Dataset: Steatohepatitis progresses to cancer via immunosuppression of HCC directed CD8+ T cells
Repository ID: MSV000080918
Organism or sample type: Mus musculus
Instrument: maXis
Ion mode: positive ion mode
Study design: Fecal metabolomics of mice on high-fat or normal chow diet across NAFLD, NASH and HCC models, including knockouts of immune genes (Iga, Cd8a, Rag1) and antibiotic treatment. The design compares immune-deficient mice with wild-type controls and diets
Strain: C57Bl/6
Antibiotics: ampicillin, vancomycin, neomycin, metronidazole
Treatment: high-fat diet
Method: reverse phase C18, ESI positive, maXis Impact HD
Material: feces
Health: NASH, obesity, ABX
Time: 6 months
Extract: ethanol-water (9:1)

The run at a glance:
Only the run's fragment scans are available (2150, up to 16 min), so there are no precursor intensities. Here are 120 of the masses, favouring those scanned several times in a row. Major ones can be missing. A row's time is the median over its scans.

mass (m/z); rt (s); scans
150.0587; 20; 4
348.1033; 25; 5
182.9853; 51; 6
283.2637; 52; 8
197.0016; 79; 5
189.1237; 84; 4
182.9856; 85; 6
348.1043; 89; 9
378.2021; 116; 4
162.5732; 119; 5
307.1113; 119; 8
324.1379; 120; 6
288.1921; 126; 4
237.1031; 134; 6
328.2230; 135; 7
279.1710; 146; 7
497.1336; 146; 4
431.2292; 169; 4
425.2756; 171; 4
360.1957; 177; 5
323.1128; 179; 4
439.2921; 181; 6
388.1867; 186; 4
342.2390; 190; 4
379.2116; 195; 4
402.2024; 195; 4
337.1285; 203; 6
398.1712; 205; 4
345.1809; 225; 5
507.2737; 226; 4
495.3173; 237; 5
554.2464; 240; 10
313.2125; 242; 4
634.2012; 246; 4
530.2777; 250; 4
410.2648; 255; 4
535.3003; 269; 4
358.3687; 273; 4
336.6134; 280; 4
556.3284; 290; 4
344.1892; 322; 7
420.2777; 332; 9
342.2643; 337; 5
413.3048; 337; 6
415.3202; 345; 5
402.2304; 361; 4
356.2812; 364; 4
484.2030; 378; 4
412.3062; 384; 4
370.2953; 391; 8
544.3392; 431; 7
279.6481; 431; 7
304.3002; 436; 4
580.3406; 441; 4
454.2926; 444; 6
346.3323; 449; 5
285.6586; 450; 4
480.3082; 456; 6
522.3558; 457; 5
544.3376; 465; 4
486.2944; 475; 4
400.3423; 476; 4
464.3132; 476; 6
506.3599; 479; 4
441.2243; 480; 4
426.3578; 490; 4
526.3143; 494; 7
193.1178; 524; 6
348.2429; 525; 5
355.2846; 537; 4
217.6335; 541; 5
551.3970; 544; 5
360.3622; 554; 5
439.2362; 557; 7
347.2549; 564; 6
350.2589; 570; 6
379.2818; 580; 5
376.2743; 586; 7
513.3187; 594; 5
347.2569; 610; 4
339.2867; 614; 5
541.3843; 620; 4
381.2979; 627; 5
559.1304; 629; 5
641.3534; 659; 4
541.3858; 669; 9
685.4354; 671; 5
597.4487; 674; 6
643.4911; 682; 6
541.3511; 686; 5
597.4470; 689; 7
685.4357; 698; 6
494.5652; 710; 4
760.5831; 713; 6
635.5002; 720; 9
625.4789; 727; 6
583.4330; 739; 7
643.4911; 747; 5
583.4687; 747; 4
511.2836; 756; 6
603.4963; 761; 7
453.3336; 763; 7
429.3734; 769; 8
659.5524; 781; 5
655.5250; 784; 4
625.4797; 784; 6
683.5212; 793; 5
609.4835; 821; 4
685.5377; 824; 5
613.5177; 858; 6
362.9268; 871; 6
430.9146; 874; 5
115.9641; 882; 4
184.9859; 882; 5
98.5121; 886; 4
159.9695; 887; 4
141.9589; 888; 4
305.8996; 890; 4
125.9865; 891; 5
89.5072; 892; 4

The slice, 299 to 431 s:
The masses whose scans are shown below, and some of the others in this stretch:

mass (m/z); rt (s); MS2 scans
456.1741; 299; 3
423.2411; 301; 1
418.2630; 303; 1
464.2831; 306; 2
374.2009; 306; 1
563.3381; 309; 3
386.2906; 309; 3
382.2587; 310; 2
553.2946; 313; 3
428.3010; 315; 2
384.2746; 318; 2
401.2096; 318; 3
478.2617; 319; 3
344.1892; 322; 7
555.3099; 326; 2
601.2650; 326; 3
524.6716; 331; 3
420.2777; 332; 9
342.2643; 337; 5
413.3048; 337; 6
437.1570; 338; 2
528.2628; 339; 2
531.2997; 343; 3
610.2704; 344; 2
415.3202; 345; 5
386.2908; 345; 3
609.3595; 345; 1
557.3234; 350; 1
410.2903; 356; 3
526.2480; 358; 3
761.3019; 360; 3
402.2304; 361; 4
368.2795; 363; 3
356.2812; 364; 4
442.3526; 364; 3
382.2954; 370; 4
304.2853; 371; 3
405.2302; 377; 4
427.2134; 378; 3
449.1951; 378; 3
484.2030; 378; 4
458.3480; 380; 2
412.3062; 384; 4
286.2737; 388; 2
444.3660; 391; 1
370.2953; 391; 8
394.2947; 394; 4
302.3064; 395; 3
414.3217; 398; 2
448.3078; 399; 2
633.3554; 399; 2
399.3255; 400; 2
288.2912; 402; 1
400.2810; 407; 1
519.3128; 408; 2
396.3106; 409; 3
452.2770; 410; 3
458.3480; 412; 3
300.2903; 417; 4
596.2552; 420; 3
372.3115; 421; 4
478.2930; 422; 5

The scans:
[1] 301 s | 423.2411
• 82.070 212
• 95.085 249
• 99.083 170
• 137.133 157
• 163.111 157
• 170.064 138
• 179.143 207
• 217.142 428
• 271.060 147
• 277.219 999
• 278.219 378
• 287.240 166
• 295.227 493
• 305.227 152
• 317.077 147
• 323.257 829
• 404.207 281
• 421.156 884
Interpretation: Tentative composition C20H39O7S+. A better scan would help confirm this.

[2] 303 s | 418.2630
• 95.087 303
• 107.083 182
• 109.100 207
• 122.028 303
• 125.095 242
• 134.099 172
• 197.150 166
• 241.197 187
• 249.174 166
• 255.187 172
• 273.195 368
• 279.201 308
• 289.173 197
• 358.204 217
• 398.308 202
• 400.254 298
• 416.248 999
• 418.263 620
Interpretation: Tentative composition C21H40NO5S+. A better scan would help confirm this. (p = 0.75).
Peak assignments:
  418.263 C21H40NO5S+ precursor
  400.254 C21H38NO4S+ (H2O lost)
  358.204 C18H32NO4S+ (C3H8O lost)
  134.099 C6H16NS+
  125.095 C8H13O+
  122.028 C3H8NO2S+
  109.100 C8H13+
  95.087 C7H11+

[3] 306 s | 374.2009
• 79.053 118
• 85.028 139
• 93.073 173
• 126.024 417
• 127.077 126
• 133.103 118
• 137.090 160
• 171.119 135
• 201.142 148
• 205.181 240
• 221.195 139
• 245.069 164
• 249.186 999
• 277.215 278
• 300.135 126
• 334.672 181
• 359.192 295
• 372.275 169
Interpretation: Mass differences fit C8H13NO5 to 171.119. By mass alone: 127.077 C7H11O2+. No formula scored well. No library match.

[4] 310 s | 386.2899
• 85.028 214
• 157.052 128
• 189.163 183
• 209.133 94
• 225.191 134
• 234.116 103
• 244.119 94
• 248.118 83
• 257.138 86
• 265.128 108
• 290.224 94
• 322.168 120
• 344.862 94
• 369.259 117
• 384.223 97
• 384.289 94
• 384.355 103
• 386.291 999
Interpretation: Lipid: CAR 14:1;O (C21H39NO5, [M+H]+).
Peak assignments:
  386.291 C21H40NO5+ precursor
  257.138 C13H21O5+
  244.119 C11H18NO5+
  209.133 C16H17+
  189.163 C14H21+
  85.028 C4H5O2+

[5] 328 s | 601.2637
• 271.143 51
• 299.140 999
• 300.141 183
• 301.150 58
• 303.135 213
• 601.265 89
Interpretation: Ion formula C33H37N4O7+; adduct and structure open. (p = 0.95). Class: Tetrapyrroles and derivatives.
Peak assignments:
  601.265 C33H37N4O7+ precursor
  301.150 C12H21N4O5+
  271.143 C16H19N2O2+

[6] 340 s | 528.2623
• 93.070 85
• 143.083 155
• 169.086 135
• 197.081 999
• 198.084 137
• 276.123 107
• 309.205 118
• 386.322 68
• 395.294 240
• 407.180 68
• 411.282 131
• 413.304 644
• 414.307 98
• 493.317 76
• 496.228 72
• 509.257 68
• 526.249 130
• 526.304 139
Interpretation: Tentative composition C22H42NO13+. This spectrum alone may not be enough to confirm it.

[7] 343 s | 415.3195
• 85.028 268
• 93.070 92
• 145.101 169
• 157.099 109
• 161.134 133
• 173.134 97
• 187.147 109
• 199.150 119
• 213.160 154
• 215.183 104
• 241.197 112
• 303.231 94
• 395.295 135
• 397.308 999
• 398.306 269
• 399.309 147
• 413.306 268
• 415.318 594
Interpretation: Ion formula C27H43O3+; adduct and structure open. (p = 0.92).
Peak assignments:
  415.318 C27H43O3+ precursor
  397.308 C27H41O2+ (H2O lost)
  303.231 C20H31O2+
  241.197 C18H25+
  199.150 C15H19+
  187.147 C14H19+
  173.134 C13H17+
  161.134 C12H17+
  145.101 C11H13+
  93.070 C7H9+
  85.028 C4H5O2+

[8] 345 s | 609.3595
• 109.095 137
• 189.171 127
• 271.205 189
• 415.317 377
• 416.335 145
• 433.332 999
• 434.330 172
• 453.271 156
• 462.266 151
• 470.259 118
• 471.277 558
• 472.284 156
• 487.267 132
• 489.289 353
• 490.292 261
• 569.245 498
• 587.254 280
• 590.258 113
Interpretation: Tentative composition C33H53O10+. A better scan would help confirm this. (p = 0.81).
Peak assignments:
  489.289 C28H41O7+
  453.271 C21H41O10+
  433.332 C27H45O4+
  415.317 C27H43O3+
  271.205 C19H27O+

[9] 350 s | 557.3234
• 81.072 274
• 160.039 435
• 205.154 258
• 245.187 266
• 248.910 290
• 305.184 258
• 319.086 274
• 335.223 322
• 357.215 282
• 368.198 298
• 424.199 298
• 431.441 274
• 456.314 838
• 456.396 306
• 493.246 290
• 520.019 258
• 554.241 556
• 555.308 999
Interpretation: By mass alone: 81.072 C6H9+. No formula scored well. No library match.

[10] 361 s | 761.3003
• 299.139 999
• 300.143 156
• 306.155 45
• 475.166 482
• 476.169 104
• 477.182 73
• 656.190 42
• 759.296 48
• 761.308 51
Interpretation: Tentatively Bilirubin glucuronide, C=CC1=C(C)C(=Cc2[nH]c(Cc3[nH]c(C=C4NC(=O)C(C)=C4C=C)c(C)c3CCC(=O)O)c(CCC(=O)OC3OC(C(=O)O)C(O)C(O)C3O)c2C)NC1=O or a related isomer (C39H44N4O12, [M+H]+). (p = 0.52). Class: Tetrapyrroles and derivatives.
Structure candidates for C39H44N4O12 [M+H]+, most likely first:
  23% Bilirubin glucuronide, C=CC1=C(C)C(=Cc2[nH]c(Cc3[nH]c(C=C4NC(=O)C(C)=C4C=C)c(C)c3CCC(=O)O)c(CCC(=O)OC3OC(C(=O)O)C(O)C(O)C3O)c2C)NC1=O
  21% mono(glucosyluronic acid)bilirubin, C=CC1=C(C)C(=Cc2[nH]c(Cc3[nH]c(C=C4NC(=O)C(C)=C4C=C)c(C)c3CCC(=O)OC3OC(C(=O)O)C(O)C(O)C3O)c(CCC(=O)O)c2C)NC1=O
  3% C=CC1=C(C)C(=Cc2[nH]c(Cc3[nH]c(C=C4NC(=O)C(C)=C4C=C)c(C)c3CCC(=O)O)c(CCC(=O)OC3C(O)C(O)OC(C(=O)O)C3O)c2C)NC1=O
  3% C=CC1=C(C)C(=Cc2[nH]c(Cc3[nH]c(C=C4NC(=O)C(C)=C4C=C)c(C)c3CCC(=O)O)c(CCC(=O)OC3C(O)OC(C(=O)O)C(O)C3O)c2C)NC1=O
  50% something else
Peak assignments:
  761.308 C39H45N4O12+ precursor
  306.155 C13H24NO7+
  299.139 C17H19N2O3+

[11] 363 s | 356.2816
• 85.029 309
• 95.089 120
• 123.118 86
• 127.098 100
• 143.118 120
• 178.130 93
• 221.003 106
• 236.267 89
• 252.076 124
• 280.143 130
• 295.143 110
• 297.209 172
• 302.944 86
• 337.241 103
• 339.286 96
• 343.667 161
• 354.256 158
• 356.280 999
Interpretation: Ion formula C20H38NO4+; adduct and structure open. A better scan would help confirm this.

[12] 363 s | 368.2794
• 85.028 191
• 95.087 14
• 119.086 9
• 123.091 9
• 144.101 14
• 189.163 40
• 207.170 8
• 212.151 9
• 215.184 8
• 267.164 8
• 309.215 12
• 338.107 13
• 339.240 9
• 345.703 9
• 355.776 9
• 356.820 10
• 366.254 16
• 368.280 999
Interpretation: Tentative composition C21H38NO4+. (p = 0.83). Class: Fatty Acyls.
Peak assignments:
  368.280 C21H38NO4+ precursor
  189.163 C14H21+
  144.101 C7H14NO2+
  119.086 C9H11+
  95.087 C7H11+
  85.028 C4H5O2+

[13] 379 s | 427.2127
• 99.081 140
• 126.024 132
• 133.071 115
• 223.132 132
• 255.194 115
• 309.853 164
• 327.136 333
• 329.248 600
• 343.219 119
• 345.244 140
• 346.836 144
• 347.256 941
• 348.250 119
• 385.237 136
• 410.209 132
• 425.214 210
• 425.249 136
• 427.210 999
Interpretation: Tentative composition C20H36NaO6S+. A better scan would help confirm this. (p = 0.71).
Peak assignments:
  427.210 C20H36NaO6S+ precursor
  347.256 C20H36NaO3+ (SO3 lost)
  345.244 C20H34NaO3+ (H2O3S lost)
  329.248 C20H34NaO2+ (H2O4S lost)
  99.081 C6H11O+

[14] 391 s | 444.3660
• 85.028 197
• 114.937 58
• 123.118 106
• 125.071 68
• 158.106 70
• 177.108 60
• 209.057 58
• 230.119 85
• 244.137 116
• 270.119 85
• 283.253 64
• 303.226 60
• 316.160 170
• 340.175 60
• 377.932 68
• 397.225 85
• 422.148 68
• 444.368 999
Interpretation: Tentative composition C25H50NO5+. A better scan would help confirm this.

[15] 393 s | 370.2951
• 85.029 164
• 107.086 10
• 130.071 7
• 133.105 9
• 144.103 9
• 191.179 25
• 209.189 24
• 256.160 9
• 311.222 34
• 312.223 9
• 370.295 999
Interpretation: Lipid: CAR 14:1 (C21H39NO4, [M+H]+). Double-bond position and branching are not determined.
Peak assignments:
  370.295 C21H40NO4+ precursor
  311.222 C18H31O4+ (C3H9N lost)
  209.189 C14H25O+
  191.179 C14H23+
  144.103 C7H14NO2+
  107.086 C8H11+
  85.029 C4H5O2+

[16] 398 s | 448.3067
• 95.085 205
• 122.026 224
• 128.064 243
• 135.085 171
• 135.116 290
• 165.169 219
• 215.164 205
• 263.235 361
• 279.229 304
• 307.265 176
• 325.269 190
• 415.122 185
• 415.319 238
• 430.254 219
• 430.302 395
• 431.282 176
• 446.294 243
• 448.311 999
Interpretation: Tentative composition C23H46NO5S+. A better scan would help confirm this.

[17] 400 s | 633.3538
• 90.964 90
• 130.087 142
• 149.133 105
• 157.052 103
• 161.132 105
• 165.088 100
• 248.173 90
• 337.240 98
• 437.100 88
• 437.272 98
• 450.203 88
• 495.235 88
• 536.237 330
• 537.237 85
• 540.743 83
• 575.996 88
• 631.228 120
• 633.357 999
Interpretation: By mass alone: 149.133 C11H17+. No formula scored well. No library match.

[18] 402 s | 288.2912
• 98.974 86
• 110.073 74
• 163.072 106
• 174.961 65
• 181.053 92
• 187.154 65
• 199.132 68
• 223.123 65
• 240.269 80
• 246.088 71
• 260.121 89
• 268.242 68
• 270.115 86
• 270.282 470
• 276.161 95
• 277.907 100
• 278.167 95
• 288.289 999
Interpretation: Ion formula C17H38NO2+; adduct and structure open. A better scan would help confirm this.

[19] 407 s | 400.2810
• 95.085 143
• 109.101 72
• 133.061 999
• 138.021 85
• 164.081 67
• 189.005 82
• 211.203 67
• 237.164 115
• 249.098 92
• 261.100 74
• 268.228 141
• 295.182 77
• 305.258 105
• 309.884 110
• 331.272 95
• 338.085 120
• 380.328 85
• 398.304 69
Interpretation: Tentative composition C20H38N3O5+. (p = 0.58).
Structure candidates for C20H37N3O5 [M+H]+, most likely first:
  38% CCCCCCCCCCCCCC(=O)NCC(=O)NC(CC(N)=O)C(=O)O
  5% CCCCCCCCCCCCCC(=O)NCC(=O)NCC(=O)NCC(=O)O
  57% something else
Peak assignments:
  305.258 C19H33N2O+ (CH5NO4 lost)
  268.228 C16H30NO2+
  237.164 C18H21+
  164.081 C8H10N3O+
  133.061 C4H9N2O3+
  109.101 C8H13+
  95.085 C7H11+

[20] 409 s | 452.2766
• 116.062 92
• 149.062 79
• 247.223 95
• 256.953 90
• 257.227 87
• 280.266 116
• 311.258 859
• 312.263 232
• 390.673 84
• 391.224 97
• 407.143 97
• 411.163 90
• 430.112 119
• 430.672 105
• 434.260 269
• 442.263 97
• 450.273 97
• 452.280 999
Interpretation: Level 3: LPE 16:1 | C21H42NO7P | [M+H]+.
Peak assignments:
  452.280 C21H43NO7P+ precursor
  391.224 C19H36O6P+ (C2H7NO lost)
  311.258 C19H35O3+
  280.266 C18H34NO+
  257.227 C19H29+

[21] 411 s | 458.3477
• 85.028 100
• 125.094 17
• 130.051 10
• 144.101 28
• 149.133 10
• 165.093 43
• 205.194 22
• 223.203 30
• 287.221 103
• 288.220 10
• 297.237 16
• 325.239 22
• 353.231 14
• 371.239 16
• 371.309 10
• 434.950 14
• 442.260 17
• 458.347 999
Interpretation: acylcarnitine; CAR 18:1;O2; C25H47NO6; [M+H]+.
Peak assignments:
  458.347 C25H48NO6+ precursor
  371.239 C20H35O6+ (C5H13N lost)
  325.239 C19H33O4+
  288.220 C15H30NO4+
  287.221 C16H31O4+
  205.194 C15H25+
  149.133 C11H17+
  144.101 C7H14NO2+
  130.051 C5H8NO3+
  125.094 C8H13O+
  85.028 C4H5O2+

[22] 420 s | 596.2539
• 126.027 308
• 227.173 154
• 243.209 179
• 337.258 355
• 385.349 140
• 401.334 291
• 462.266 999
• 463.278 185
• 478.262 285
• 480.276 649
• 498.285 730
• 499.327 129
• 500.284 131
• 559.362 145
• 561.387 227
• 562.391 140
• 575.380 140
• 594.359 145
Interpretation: Tentative composition C26H46NO10S2+. (p = 0.80). Class: Steroids and steroid derivatives.
Structure candidates for C26H45NO10S2 [M+H]+, most likely first:
  7% 3-Sulfocholyltaurine, CC(CCC(=O)NCCS(=O)(=O)O)C1CCC2C3C(O)CC4CC(OS(=O)(=O)O)CCC4(C)C3CC(O)C12C
  4% CC(CCC(=O)NCCS(=O)(=O)O)C1CCC2C3C(OS(=O)(=O)O)CC4CC(O)CCC4(C)C3CC(O)C12C
  3% CC(CCC(=O)NCCS(=O)(=O)O)C1CCC2C3C(OS(=O)(=O)O)C(O)C4CC(O)CCC4(C)C3CCC12C
  86% something else
Peak assignments:
  498.285 C26H44NO6S+ (H2O4S lost)
  243.209 C18H27+

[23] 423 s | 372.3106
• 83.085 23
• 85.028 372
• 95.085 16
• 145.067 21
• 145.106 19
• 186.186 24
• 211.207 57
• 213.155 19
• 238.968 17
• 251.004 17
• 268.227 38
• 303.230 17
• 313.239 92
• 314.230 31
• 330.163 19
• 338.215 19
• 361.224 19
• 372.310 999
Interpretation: Ion formula C21H42NO4+; adduct and structure open. (p = 0.97). Class: Fatty Acyls.
Peak assignments:
  372.310 C21H42NO4+ precursor
  314.230 C17H32NO4+ (C4H10 lost)
  313.239 C18H33O4+ (C3H9N lost)
  268.227 C16H30NO2+
  211.207 C14H27O+
  186.186 C11H24NO+
  95.085 C7H11+
  85.028 C4H5O2+
  83.085 C6H11+

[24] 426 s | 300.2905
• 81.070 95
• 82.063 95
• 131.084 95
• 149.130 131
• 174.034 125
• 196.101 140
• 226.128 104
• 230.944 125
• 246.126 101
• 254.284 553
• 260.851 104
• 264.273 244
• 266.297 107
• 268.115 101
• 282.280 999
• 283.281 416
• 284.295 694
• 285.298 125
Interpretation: Ion C18H38NO2+, likely [M+H]+ of C18H37NO2; structure open.

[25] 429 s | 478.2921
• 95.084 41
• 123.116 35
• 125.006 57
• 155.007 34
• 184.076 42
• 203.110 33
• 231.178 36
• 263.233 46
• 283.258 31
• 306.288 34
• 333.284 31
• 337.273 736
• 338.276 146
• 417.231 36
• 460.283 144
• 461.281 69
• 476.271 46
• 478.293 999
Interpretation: Ion formula C23H45NO7P+; adduct and structure open. (p = 0.98). Class: Glycerophospholipids.
Peak assignments:
  478.293 C23H45NO7P+ precursor
  460.283 C23H43NO6P+ (H2O lost)
  337.273 C21H37O3+
  184.076 C12H10NO+
  123.116 C9H15+

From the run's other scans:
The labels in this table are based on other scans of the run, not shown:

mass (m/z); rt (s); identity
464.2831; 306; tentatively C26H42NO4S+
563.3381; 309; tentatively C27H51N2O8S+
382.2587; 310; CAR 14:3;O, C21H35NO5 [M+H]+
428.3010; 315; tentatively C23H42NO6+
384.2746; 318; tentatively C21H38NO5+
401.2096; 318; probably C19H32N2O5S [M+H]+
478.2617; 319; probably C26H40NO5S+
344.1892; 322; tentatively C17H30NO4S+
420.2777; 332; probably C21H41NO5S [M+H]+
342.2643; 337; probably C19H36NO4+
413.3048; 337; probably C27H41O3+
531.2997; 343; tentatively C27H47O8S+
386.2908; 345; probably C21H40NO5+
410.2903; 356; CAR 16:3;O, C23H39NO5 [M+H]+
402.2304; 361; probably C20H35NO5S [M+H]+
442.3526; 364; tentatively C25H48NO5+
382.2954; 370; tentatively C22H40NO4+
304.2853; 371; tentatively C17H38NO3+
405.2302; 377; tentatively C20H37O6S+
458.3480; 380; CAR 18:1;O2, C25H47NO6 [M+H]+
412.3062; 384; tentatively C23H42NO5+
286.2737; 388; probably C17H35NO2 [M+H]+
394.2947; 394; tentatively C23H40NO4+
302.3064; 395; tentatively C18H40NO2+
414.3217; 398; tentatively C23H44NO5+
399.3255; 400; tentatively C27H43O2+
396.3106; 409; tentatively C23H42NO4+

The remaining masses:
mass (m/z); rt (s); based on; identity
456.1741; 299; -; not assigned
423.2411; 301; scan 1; tentatively C20H39O7S+
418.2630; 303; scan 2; tentatively C21H40NO5S+
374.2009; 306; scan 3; not assigned
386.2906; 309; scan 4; CAR 14:1;O, C21H39NO5 [M+H]+
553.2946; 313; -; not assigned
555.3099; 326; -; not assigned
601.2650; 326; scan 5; C33H37N4O7+
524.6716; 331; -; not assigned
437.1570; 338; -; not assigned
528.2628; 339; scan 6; tentatively C22H42NO13+
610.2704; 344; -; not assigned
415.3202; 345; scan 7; C27H43O3+
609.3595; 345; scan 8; tentatively C33H53O10+
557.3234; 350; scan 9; not assigned
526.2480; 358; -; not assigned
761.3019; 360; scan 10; tentatively Bilirubin glucuronide or an isomer, C39H44N4O12 [M+H]+
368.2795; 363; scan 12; tentatively C21H38NO4+
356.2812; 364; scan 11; probably C20H38NO4+
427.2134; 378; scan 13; tentatively C20H36NaO6S+
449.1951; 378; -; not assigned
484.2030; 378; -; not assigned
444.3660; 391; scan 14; tentatively C25H50NO5+
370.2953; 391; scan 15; CAR 14:1, C21H39NO4 [M+H]+
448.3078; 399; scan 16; tentatively C23H46NO5S+
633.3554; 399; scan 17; not assigned
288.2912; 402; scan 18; probably C17H38NO2+
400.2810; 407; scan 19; tentatively C20H38N3O5+
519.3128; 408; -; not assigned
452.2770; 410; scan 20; LPE 16:1, C21H42NO7P [M+H]+
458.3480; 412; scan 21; CAR 18:1;O2, C25H47NO6 [M+H]+
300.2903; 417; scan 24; probably C18H37NO2 [M+H]+
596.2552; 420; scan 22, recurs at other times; tentatively C26H46NO10S2+ (perhaps background, or a peak's tail)
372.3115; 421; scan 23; C21H42NO4+
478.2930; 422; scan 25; C23H45NO7P+